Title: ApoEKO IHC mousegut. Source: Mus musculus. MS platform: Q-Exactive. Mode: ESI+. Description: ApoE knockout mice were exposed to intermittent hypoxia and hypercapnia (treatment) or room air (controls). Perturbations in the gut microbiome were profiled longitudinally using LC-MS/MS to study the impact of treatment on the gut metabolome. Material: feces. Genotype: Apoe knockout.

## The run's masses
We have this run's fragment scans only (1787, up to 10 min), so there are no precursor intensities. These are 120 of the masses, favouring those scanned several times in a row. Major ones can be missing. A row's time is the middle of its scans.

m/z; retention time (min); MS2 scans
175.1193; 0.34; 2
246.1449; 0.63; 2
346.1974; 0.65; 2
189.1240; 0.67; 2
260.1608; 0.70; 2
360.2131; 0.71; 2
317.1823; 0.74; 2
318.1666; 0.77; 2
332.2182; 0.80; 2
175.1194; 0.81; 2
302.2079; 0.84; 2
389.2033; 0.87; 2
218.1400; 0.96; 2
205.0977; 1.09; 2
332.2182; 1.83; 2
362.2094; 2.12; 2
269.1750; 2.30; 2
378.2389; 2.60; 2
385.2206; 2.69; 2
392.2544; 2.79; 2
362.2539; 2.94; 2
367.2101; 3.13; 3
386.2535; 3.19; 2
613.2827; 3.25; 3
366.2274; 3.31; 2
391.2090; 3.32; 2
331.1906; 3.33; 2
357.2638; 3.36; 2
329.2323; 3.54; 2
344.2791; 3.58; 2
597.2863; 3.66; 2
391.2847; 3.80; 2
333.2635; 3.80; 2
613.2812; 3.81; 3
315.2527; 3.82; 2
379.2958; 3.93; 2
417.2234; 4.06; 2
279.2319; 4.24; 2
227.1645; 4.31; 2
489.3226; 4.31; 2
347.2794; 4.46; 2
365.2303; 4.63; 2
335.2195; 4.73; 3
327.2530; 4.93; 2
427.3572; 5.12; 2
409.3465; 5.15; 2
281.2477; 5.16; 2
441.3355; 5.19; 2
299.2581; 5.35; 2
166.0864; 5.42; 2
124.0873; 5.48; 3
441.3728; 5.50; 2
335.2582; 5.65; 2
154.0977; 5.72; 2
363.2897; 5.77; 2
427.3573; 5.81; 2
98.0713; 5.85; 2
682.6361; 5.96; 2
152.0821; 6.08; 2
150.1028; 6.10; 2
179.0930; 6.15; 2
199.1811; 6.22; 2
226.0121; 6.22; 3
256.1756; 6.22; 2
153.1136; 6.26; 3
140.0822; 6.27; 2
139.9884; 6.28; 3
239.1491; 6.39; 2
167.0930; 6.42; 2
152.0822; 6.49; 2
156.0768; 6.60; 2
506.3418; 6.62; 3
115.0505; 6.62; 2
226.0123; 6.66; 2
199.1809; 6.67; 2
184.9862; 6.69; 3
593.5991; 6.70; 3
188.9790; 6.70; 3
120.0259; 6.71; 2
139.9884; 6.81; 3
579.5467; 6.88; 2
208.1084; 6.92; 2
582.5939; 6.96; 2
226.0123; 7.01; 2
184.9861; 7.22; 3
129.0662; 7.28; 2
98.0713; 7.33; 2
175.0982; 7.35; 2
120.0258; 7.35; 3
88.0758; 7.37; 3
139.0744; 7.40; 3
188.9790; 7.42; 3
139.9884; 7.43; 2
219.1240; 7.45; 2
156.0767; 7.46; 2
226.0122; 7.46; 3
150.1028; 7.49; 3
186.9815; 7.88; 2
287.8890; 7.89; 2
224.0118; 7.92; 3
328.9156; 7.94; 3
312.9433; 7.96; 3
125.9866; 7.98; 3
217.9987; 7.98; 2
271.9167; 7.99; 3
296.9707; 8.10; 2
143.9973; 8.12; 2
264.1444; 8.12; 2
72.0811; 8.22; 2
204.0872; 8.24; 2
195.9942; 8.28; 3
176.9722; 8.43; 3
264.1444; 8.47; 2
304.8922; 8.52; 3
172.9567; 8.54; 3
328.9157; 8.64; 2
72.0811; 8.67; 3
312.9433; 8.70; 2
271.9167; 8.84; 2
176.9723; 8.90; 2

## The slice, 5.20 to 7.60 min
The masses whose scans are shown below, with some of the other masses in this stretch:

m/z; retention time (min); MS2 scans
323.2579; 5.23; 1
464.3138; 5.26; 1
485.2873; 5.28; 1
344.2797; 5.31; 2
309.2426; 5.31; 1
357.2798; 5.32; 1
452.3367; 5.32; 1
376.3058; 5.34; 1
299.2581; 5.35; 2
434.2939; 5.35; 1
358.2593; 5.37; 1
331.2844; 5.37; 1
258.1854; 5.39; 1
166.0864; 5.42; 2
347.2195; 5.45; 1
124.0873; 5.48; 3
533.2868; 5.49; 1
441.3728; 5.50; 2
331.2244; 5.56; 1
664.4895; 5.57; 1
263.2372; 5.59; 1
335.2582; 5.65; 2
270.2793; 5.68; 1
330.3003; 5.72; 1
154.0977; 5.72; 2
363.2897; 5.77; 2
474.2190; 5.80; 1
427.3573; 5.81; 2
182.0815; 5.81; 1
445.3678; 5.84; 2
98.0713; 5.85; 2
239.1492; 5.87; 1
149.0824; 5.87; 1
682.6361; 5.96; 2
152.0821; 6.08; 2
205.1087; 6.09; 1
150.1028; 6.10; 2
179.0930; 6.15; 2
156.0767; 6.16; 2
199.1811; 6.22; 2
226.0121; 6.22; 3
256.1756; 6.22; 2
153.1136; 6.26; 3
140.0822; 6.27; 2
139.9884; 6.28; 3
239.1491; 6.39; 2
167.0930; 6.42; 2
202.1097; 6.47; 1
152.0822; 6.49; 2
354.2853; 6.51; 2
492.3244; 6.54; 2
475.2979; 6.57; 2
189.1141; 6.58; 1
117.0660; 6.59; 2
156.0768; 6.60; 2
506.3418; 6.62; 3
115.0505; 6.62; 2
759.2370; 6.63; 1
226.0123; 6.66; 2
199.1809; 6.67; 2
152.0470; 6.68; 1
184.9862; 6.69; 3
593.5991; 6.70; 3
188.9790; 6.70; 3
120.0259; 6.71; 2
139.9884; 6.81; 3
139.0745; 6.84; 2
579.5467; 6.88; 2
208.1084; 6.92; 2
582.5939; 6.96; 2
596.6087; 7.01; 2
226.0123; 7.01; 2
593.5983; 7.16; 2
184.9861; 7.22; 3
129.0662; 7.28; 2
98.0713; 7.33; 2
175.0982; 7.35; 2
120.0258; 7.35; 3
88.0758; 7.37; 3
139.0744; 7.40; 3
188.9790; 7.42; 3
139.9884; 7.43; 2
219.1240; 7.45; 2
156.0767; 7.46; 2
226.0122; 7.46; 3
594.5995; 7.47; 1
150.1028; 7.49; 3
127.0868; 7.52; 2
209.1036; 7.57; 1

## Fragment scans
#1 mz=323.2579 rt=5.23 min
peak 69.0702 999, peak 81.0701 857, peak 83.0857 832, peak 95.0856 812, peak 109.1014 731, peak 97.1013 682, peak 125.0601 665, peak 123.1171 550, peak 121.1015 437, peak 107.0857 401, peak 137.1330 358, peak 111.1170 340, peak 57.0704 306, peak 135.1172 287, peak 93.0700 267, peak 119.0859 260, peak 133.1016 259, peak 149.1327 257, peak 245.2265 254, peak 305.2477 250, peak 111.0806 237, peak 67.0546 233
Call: The ion is C20H35O3+.

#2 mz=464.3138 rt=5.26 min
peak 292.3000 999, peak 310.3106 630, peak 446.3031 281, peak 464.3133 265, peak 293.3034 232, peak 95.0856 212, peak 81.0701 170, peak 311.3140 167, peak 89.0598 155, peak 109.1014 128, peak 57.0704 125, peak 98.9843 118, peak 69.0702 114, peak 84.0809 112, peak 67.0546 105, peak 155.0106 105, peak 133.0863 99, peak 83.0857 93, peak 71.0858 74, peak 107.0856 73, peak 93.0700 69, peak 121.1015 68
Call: C23H46NO6P, [M+H]+: LPE O-18:2 or an isomer (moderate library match). Compound class: ether lysophosphatidylethanolamine.

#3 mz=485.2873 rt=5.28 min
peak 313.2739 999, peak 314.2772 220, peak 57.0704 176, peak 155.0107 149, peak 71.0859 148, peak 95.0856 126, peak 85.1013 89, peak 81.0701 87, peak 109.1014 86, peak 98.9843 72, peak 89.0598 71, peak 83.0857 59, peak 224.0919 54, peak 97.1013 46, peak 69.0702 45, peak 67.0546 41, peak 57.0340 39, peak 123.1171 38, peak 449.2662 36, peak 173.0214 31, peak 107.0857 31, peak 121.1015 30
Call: Tentatively the lipid LPG 16:0 (C22H45O9P, [M+H]+).

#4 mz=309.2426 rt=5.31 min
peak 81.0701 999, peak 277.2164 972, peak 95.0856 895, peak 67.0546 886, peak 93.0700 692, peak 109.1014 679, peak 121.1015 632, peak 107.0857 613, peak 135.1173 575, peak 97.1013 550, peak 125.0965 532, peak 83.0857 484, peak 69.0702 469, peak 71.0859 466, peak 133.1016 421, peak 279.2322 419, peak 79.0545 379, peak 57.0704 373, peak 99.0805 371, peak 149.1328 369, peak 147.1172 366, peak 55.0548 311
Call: The ion is C19H33O3+. Likely class: Fatty Acyls.

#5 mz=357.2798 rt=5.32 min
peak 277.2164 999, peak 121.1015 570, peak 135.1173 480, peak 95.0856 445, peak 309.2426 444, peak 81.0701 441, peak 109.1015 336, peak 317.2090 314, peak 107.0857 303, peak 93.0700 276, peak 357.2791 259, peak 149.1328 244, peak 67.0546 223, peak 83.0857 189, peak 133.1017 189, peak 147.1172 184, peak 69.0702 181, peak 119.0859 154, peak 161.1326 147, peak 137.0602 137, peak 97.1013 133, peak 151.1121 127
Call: Tentative composition C24H37O2+.

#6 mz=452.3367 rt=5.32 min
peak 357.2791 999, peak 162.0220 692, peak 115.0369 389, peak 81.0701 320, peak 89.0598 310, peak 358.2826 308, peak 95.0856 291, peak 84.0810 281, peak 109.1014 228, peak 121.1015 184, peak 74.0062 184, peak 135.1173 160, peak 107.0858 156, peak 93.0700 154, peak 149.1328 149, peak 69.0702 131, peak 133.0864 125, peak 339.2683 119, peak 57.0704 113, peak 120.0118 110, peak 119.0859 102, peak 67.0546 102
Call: Tentative composition C26H46NO5+. Likely class: Steroids and steroid derivatives.

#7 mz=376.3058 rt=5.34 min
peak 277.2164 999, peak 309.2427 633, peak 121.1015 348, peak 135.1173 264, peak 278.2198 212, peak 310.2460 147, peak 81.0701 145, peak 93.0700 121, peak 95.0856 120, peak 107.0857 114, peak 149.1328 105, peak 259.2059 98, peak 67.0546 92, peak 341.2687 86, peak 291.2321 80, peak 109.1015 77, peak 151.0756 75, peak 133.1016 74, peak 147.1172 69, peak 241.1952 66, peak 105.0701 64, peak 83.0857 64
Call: Likely formula C20H38O5 ([M+NH4]+, ion C20H42NO5+). Likely class: Fatty Acyls.

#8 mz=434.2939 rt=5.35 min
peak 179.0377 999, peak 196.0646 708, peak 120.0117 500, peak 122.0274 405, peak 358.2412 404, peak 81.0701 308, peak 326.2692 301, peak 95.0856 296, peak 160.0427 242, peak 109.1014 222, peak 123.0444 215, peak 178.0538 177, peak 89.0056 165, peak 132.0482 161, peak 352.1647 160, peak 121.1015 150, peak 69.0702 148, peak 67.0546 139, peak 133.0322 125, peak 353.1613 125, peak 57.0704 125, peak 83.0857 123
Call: Likely formula C22H43NO5S ([M+H]+, ion C22H44NO5S+). Likely class: Carboxylic acids and derivatives.
Ranked candidates for C22H43NO5S [M+H]+:
  CCCCCCCCCCCCCCCC(=O)NC(CSCC(O)CO)C(=O)O 0.50
  CCCCCCCCCCCCCCCC(=O)NC(CSC(CO)CO)C(=O)O 0.09
  not listed 0.41

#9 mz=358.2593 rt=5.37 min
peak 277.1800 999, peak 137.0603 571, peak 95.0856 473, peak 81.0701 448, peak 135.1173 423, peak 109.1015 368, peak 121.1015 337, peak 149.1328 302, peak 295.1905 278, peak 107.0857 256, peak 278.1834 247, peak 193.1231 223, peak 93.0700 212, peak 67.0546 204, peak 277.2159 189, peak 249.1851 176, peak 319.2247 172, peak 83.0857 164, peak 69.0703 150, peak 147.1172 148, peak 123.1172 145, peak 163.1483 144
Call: Likely formula C19H32O5 ([M+NH4]+, ion C19H36NO5+).
Ranked candidates for C19H32O5 [M+NH4]+:
  COC(=O)CCCCCCCCCCC1(OC)OC(=O)C(C)=C1C 0.38
  not listed 0.62

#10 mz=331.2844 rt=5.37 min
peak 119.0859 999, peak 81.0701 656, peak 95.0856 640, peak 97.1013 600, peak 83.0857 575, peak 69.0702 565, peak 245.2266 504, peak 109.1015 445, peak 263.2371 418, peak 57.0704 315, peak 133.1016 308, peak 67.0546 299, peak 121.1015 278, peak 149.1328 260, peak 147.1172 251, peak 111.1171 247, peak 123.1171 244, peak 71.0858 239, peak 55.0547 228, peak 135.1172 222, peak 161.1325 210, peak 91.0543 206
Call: Likely formula C19H38O4 ([M+H]+, ion C19H39O4+). Likely class: Fatty Acyls.

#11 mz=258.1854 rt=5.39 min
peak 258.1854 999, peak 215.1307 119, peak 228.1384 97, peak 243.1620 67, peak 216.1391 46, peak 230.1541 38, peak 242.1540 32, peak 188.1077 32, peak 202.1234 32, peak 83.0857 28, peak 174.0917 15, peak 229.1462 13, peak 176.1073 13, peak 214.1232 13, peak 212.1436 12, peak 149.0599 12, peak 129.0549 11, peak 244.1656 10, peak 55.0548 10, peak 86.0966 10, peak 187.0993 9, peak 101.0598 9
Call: The ion is C17H24NO+.

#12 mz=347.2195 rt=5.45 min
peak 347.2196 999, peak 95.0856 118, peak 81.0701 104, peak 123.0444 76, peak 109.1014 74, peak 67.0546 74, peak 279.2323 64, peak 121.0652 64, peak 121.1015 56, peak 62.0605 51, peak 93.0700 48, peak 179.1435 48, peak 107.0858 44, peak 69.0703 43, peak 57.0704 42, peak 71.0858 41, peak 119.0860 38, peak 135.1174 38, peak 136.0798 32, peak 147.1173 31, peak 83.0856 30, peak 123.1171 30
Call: Likely formula C19H32O4 ([M+Na]+, ion C19H32NaO4+).

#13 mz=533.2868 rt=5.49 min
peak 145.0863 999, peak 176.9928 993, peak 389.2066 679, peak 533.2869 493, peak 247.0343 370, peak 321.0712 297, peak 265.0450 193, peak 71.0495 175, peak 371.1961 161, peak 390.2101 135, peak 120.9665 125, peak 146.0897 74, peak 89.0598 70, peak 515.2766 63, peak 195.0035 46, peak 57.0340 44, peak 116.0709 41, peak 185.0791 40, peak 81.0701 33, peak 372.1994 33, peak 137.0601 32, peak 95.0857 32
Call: Tentative composition C24H47NaO9P+.

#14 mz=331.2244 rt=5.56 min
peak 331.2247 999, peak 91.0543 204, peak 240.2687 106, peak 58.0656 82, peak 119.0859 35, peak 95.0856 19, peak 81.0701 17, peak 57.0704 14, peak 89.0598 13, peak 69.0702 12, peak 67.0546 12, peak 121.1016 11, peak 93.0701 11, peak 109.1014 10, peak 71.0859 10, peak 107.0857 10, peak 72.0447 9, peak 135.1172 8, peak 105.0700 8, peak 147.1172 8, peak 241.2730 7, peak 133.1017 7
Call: The ion is C19H32NaO3+. Another ion of the same compound would help confirm this.

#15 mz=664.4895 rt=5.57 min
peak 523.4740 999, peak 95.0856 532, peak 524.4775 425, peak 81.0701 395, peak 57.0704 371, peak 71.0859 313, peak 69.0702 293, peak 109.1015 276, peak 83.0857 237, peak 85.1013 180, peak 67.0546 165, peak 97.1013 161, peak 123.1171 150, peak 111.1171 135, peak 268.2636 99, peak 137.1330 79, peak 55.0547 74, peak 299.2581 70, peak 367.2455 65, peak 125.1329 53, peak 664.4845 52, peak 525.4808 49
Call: PE 30:0, C35H70NO8P, [M+H]+; phosphatidylethanolamine by its class-specific fragments.

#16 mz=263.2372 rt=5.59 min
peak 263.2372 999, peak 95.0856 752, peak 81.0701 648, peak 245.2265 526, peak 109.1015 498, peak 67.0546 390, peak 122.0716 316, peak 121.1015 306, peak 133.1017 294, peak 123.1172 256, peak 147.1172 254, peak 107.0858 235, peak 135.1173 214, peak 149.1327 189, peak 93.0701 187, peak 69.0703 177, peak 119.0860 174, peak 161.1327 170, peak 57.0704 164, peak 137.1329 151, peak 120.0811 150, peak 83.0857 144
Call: Putatively 2,4,6-Tri-tert-butylphenol (C18H30O, [M+H]+): c1c(C(C)(C)C)cc(C(C)(C)C)c(O)c1C(C)(C)C. Belongs to Benzene and substituted derivatives.

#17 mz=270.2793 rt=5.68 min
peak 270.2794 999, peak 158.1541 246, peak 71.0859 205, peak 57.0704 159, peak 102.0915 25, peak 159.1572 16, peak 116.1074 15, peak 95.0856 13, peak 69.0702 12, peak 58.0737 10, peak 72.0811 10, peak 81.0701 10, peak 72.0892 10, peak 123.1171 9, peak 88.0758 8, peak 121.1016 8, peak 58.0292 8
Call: Likely formula C17H35NO ([M+H]+, ion C17H36NO+).
Ranked candidates for C17H35NO [M+H]+:
  N,N-bis(2-ethylhexyl)formamide, CCCCC(CC)CN(C=O)CC(CC)CCCC 0.28
  N,N-dioctylformamide, CCCCCCCCN(C=O)CCCCCCCC 0.06
  N-octylnonanamide, CCCCCCCCNC(=O)CCCCCCCC 0.04
  not listed 0.62

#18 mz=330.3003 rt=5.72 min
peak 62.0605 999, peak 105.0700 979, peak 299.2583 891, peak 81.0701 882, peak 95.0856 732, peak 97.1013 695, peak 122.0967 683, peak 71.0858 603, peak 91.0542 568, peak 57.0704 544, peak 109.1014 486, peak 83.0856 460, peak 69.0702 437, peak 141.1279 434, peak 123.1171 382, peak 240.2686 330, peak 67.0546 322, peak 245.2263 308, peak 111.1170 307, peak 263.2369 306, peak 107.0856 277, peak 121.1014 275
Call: The ion is C19H40NO3+.

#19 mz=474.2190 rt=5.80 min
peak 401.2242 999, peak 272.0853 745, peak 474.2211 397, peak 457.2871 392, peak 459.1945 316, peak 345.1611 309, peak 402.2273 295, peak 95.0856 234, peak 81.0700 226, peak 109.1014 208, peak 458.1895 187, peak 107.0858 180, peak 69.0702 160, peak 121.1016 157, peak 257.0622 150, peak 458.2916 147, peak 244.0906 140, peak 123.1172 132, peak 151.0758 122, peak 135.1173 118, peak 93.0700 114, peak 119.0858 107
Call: By mass alone: 109.1014 C8H13+, 107.0858 C8H11+, 95.0856 C7H11+, 81.0700 C6H9+, 69.0702 C5H9+.

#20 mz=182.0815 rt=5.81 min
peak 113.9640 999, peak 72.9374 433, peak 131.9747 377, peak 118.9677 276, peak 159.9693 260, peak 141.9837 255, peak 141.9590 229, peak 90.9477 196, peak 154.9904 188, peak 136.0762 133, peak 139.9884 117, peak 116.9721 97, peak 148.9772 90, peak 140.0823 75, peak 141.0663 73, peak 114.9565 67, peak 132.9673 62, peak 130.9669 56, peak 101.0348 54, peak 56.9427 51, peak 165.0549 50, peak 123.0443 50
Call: Losses from the precursor: CH2O2 to 136.0762. Tentative composition C9H12NO3+. This spectrum alone may not be enough to confirm it. Much of the strong signal is not assigned to this ion.

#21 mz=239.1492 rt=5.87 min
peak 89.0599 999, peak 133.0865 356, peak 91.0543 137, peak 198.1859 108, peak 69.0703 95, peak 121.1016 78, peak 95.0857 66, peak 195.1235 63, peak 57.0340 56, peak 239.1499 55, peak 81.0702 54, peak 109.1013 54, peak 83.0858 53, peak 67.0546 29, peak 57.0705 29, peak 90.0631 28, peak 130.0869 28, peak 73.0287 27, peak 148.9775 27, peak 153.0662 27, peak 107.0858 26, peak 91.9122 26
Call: Likely pentaethylene glycol, OCCOCCOCCOCCOCCO (C10H22O6, [M+H]+).
Ranked candidates for C10H22O6 [M+H]+:
  pentaethylene glycol, OCCOCCOCCOCCOCCO 0.79
  not listed 0.21

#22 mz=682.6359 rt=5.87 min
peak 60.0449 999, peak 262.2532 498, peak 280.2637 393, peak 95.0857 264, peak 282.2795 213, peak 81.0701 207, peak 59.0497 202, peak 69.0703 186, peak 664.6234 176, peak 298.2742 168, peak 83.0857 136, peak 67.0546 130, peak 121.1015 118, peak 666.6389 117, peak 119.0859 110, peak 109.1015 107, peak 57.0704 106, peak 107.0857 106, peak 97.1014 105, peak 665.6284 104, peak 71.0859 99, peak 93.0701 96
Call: Likely formula C42H83NO5 ([M+H]+, ion C42H84NO5+).

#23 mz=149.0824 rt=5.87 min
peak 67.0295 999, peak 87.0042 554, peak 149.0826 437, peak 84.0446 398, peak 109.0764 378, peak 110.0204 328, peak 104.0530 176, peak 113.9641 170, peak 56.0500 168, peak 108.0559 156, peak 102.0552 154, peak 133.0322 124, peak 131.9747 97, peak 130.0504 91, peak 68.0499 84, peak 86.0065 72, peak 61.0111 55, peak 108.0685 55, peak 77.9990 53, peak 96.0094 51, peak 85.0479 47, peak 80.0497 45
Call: The ion is C7H9N4+. This scan alone may not settle the call.

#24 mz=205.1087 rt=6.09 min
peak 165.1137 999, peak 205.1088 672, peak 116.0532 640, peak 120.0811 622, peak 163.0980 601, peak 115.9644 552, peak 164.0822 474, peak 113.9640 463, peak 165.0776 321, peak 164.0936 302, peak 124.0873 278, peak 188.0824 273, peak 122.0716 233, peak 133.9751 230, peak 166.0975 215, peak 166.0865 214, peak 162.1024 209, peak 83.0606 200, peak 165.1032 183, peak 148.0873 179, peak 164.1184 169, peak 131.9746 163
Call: Losses from the precursor: NH3 to 188.0824, C2H2O to 163.0980, HNCO to 162.1024. By mass alone: 165.1137 C8H13N4+, 164.0936 C7H10N5+, 163.0980 C8H11N4+, 124.0873 C6H10N3+, 120.0811 C8H10N+. Often a marker: 120.0811 (phenylalanine immonium); isomers are possible.

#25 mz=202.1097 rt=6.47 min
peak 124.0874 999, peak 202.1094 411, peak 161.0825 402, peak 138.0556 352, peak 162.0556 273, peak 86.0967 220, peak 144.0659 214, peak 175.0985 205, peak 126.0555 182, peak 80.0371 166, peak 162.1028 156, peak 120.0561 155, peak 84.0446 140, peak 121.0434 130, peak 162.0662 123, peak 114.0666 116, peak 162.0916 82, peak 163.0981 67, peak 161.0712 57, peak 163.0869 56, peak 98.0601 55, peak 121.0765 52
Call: Losses from the precursor: HCN to 175.0985. By mass alone: 161.0825 C8H9N4+, 144.0659 C6H10NO3+, 126.0555 C6H8NO2+, 124.0874 C6H10N3+, 86.0967 C5H12N+. Often a marker: 86.0967 (leucine or isoleucine immonium); isomers are possible.

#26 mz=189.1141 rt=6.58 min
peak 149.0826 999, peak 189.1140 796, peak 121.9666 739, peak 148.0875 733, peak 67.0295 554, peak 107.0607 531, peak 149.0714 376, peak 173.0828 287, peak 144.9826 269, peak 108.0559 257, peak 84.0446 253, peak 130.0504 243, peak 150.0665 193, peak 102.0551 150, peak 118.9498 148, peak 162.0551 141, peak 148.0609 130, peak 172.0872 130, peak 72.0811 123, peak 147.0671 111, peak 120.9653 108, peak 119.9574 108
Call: Losses from the precursor: NH3 to 172.0872, C3H6 to 147.0671. Tentative composition C10H13N4+. This spectrum alone may not be enough to confirm it.

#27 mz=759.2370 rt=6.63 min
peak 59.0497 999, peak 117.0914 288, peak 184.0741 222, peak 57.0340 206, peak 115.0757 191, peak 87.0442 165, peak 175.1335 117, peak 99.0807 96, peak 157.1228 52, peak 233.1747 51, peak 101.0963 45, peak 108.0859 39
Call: By mass alone: 117.0914 C6H13O2+, 115.0757 C6H11O2+, 87.0442 C4H7O2+, 59.0497 C3H7O+, 57.0340 C3H5O+.

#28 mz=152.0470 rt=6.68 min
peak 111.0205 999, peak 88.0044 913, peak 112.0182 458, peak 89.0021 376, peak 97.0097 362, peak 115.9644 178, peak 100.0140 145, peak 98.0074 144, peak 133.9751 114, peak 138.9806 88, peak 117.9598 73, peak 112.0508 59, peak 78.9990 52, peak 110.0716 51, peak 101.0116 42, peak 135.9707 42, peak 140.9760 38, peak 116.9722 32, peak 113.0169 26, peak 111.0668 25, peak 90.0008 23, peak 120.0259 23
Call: By mass alone: 112.0508 C4H6N3O+.

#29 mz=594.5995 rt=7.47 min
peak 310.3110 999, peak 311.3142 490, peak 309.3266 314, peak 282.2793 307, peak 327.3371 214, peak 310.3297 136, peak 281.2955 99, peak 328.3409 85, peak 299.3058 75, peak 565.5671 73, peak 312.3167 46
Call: Tentatively CCCCCCCCCCCCCCCCCC(=O)NCCNC(=O)CCCCCCCCCCCCCCCCC or a related isomer (C38H76N2O2, [M+H]+). The selected precursor is its M+1 isotope peak.

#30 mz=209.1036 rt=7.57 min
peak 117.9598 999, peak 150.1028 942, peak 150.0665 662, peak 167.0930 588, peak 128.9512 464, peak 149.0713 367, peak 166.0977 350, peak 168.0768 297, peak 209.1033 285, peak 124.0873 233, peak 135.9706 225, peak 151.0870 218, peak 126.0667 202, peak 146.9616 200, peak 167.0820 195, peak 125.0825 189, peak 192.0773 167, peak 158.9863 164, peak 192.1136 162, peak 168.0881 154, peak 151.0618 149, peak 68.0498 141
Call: Losses from the precursor: NH3 to 192.0773, C2H2O to 167.0930, HNCO to 166.0977. The ion is C9H13N4O2+.

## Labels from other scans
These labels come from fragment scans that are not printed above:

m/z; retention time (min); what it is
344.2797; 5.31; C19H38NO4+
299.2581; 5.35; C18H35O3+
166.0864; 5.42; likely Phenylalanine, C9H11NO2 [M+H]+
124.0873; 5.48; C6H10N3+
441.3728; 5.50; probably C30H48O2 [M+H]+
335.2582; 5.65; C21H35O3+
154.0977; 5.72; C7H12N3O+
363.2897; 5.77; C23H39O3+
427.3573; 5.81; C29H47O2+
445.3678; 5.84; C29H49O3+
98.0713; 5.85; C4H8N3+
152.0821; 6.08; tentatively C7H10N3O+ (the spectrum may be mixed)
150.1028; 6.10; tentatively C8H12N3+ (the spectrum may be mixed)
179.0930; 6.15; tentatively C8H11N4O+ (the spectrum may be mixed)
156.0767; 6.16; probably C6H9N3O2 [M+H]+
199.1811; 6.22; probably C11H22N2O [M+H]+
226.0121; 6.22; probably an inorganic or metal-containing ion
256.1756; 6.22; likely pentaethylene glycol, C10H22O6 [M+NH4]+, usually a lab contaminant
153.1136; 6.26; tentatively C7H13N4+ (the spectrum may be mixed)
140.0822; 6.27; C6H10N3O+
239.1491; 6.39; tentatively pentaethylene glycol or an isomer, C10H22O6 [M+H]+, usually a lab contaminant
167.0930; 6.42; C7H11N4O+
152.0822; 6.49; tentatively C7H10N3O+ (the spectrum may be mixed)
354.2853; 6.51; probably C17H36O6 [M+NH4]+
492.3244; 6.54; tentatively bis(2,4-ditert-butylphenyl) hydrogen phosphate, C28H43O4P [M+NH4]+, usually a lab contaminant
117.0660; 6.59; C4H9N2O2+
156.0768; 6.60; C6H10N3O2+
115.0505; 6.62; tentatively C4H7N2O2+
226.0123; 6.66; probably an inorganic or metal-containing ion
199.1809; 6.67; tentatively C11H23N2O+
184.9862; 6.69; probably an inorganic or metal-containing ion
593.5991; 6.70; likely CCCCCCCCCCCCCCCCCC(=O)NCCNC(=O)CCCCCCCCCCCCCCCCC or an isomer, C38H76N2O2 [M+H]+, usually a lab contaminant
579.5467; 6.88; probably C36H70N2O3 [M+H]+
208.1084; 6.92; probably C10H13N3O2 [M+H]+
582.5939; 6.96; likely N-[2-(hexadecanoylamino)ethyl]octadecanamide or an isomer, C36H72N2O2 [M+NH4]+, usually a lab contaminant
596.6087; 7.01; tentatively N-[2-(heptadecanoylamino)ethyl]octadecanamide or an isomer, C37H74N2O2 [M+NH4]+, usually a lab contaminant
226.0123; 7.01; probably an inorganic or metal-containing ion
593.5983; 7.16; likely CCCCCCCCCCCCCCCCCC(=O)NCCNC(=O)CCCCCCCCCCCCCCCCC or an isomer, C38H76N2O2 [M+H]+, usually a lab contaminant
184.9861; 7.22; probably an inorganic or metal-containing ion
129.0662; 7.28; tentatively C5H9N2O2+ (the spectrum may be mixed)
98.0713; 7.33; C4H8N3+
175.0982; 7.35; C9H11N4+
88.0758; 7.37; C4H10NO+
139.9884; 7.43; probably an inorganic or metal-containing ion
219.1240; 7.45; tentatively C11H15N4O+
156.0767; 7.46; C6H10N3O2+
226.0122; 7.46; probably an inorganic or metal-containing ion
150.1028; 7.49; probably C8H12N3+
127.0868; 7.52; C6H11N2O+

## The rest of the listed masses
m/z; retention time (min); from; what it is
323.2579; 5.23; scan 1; C20H35O3+
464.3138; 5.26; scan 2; tentatively LPE O-18:2 or an isomer, C23H46NO6P [M+H]+
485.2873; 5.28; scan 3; tentatively LPG 16:0, C22H45O9P [M+H]+
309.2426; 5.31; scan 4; C19H33O3+
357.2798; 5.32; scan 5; tentatively C24H37O2+
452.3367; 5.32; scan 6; tentatively C26H46NO5+
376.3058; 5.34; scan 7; probably C20H38O5 [M+NH4]+
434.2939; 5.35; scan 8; probably C22H43NO5S [M+H]+
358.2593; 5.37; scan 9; probably C19H32O5 [M+NH4]+
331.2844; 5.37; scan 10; probably C19H38O4 [M+H]+
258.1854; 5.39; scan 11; C17H24NO+
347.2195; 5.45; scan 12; probably C19H32O4 [M+Na]+
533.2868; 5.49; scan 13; tentatively C24H47NaO9P+
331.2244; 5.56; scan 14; probably C19H32NaO3+
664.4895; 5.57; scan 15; PE 30:0, C35H70NO8P [M+H]+
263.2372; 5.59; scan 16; putatively 2,4,6-Tri-tert-butylphenol, C18H30O [M+H]+, usually a lab contaminant
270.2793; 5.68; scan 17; probably C17H35NO [M+H]+
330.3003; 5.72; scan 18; C19H40NO3+
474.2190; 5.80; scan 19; no label
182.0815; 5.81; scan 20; tentatively C9H12NO3+ (the spectrum may be mixed)
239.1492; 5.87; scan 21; likely pentaethylene glycol, C10H22O6 [M+H]+, usually a lab contaminant
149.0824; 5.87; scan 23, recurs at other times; probably C7H9N4+ (perhaps background, or a peak's tail)
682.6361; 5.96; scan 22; probably C42H83NO5 [M+H]+
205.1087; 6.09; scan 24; no label
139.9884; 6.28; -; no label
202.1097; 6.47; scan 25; no label
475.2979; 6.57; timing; probably [M+H]+ of the molecule that gives 492.3244 (C28H43O4P), usually a lab contaminant
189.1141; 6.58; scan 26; tentatively C10H13N4+
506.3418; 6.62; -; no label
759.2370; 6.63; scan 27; no label
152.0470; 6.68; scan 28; no label
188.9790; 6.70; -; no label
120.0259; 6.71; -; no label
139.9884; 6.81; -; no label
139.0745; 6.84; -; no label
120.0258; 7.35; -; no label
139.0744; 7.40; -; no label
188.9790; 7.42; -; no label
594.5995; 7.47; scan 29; perhaps an isotope peak of C38H77N2O2+
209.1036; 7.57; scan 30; C9H13N4O2+

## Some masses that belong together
- At 6.54 min, 2 masses probably come from one molecule, tentatively bis(2,4-ditert-butylphenyl) hydrogen phosphate (C28H43O4P), usually a lab contaminant: 492.3244 [M+NH4]+ and 475.2979 [M+H]+.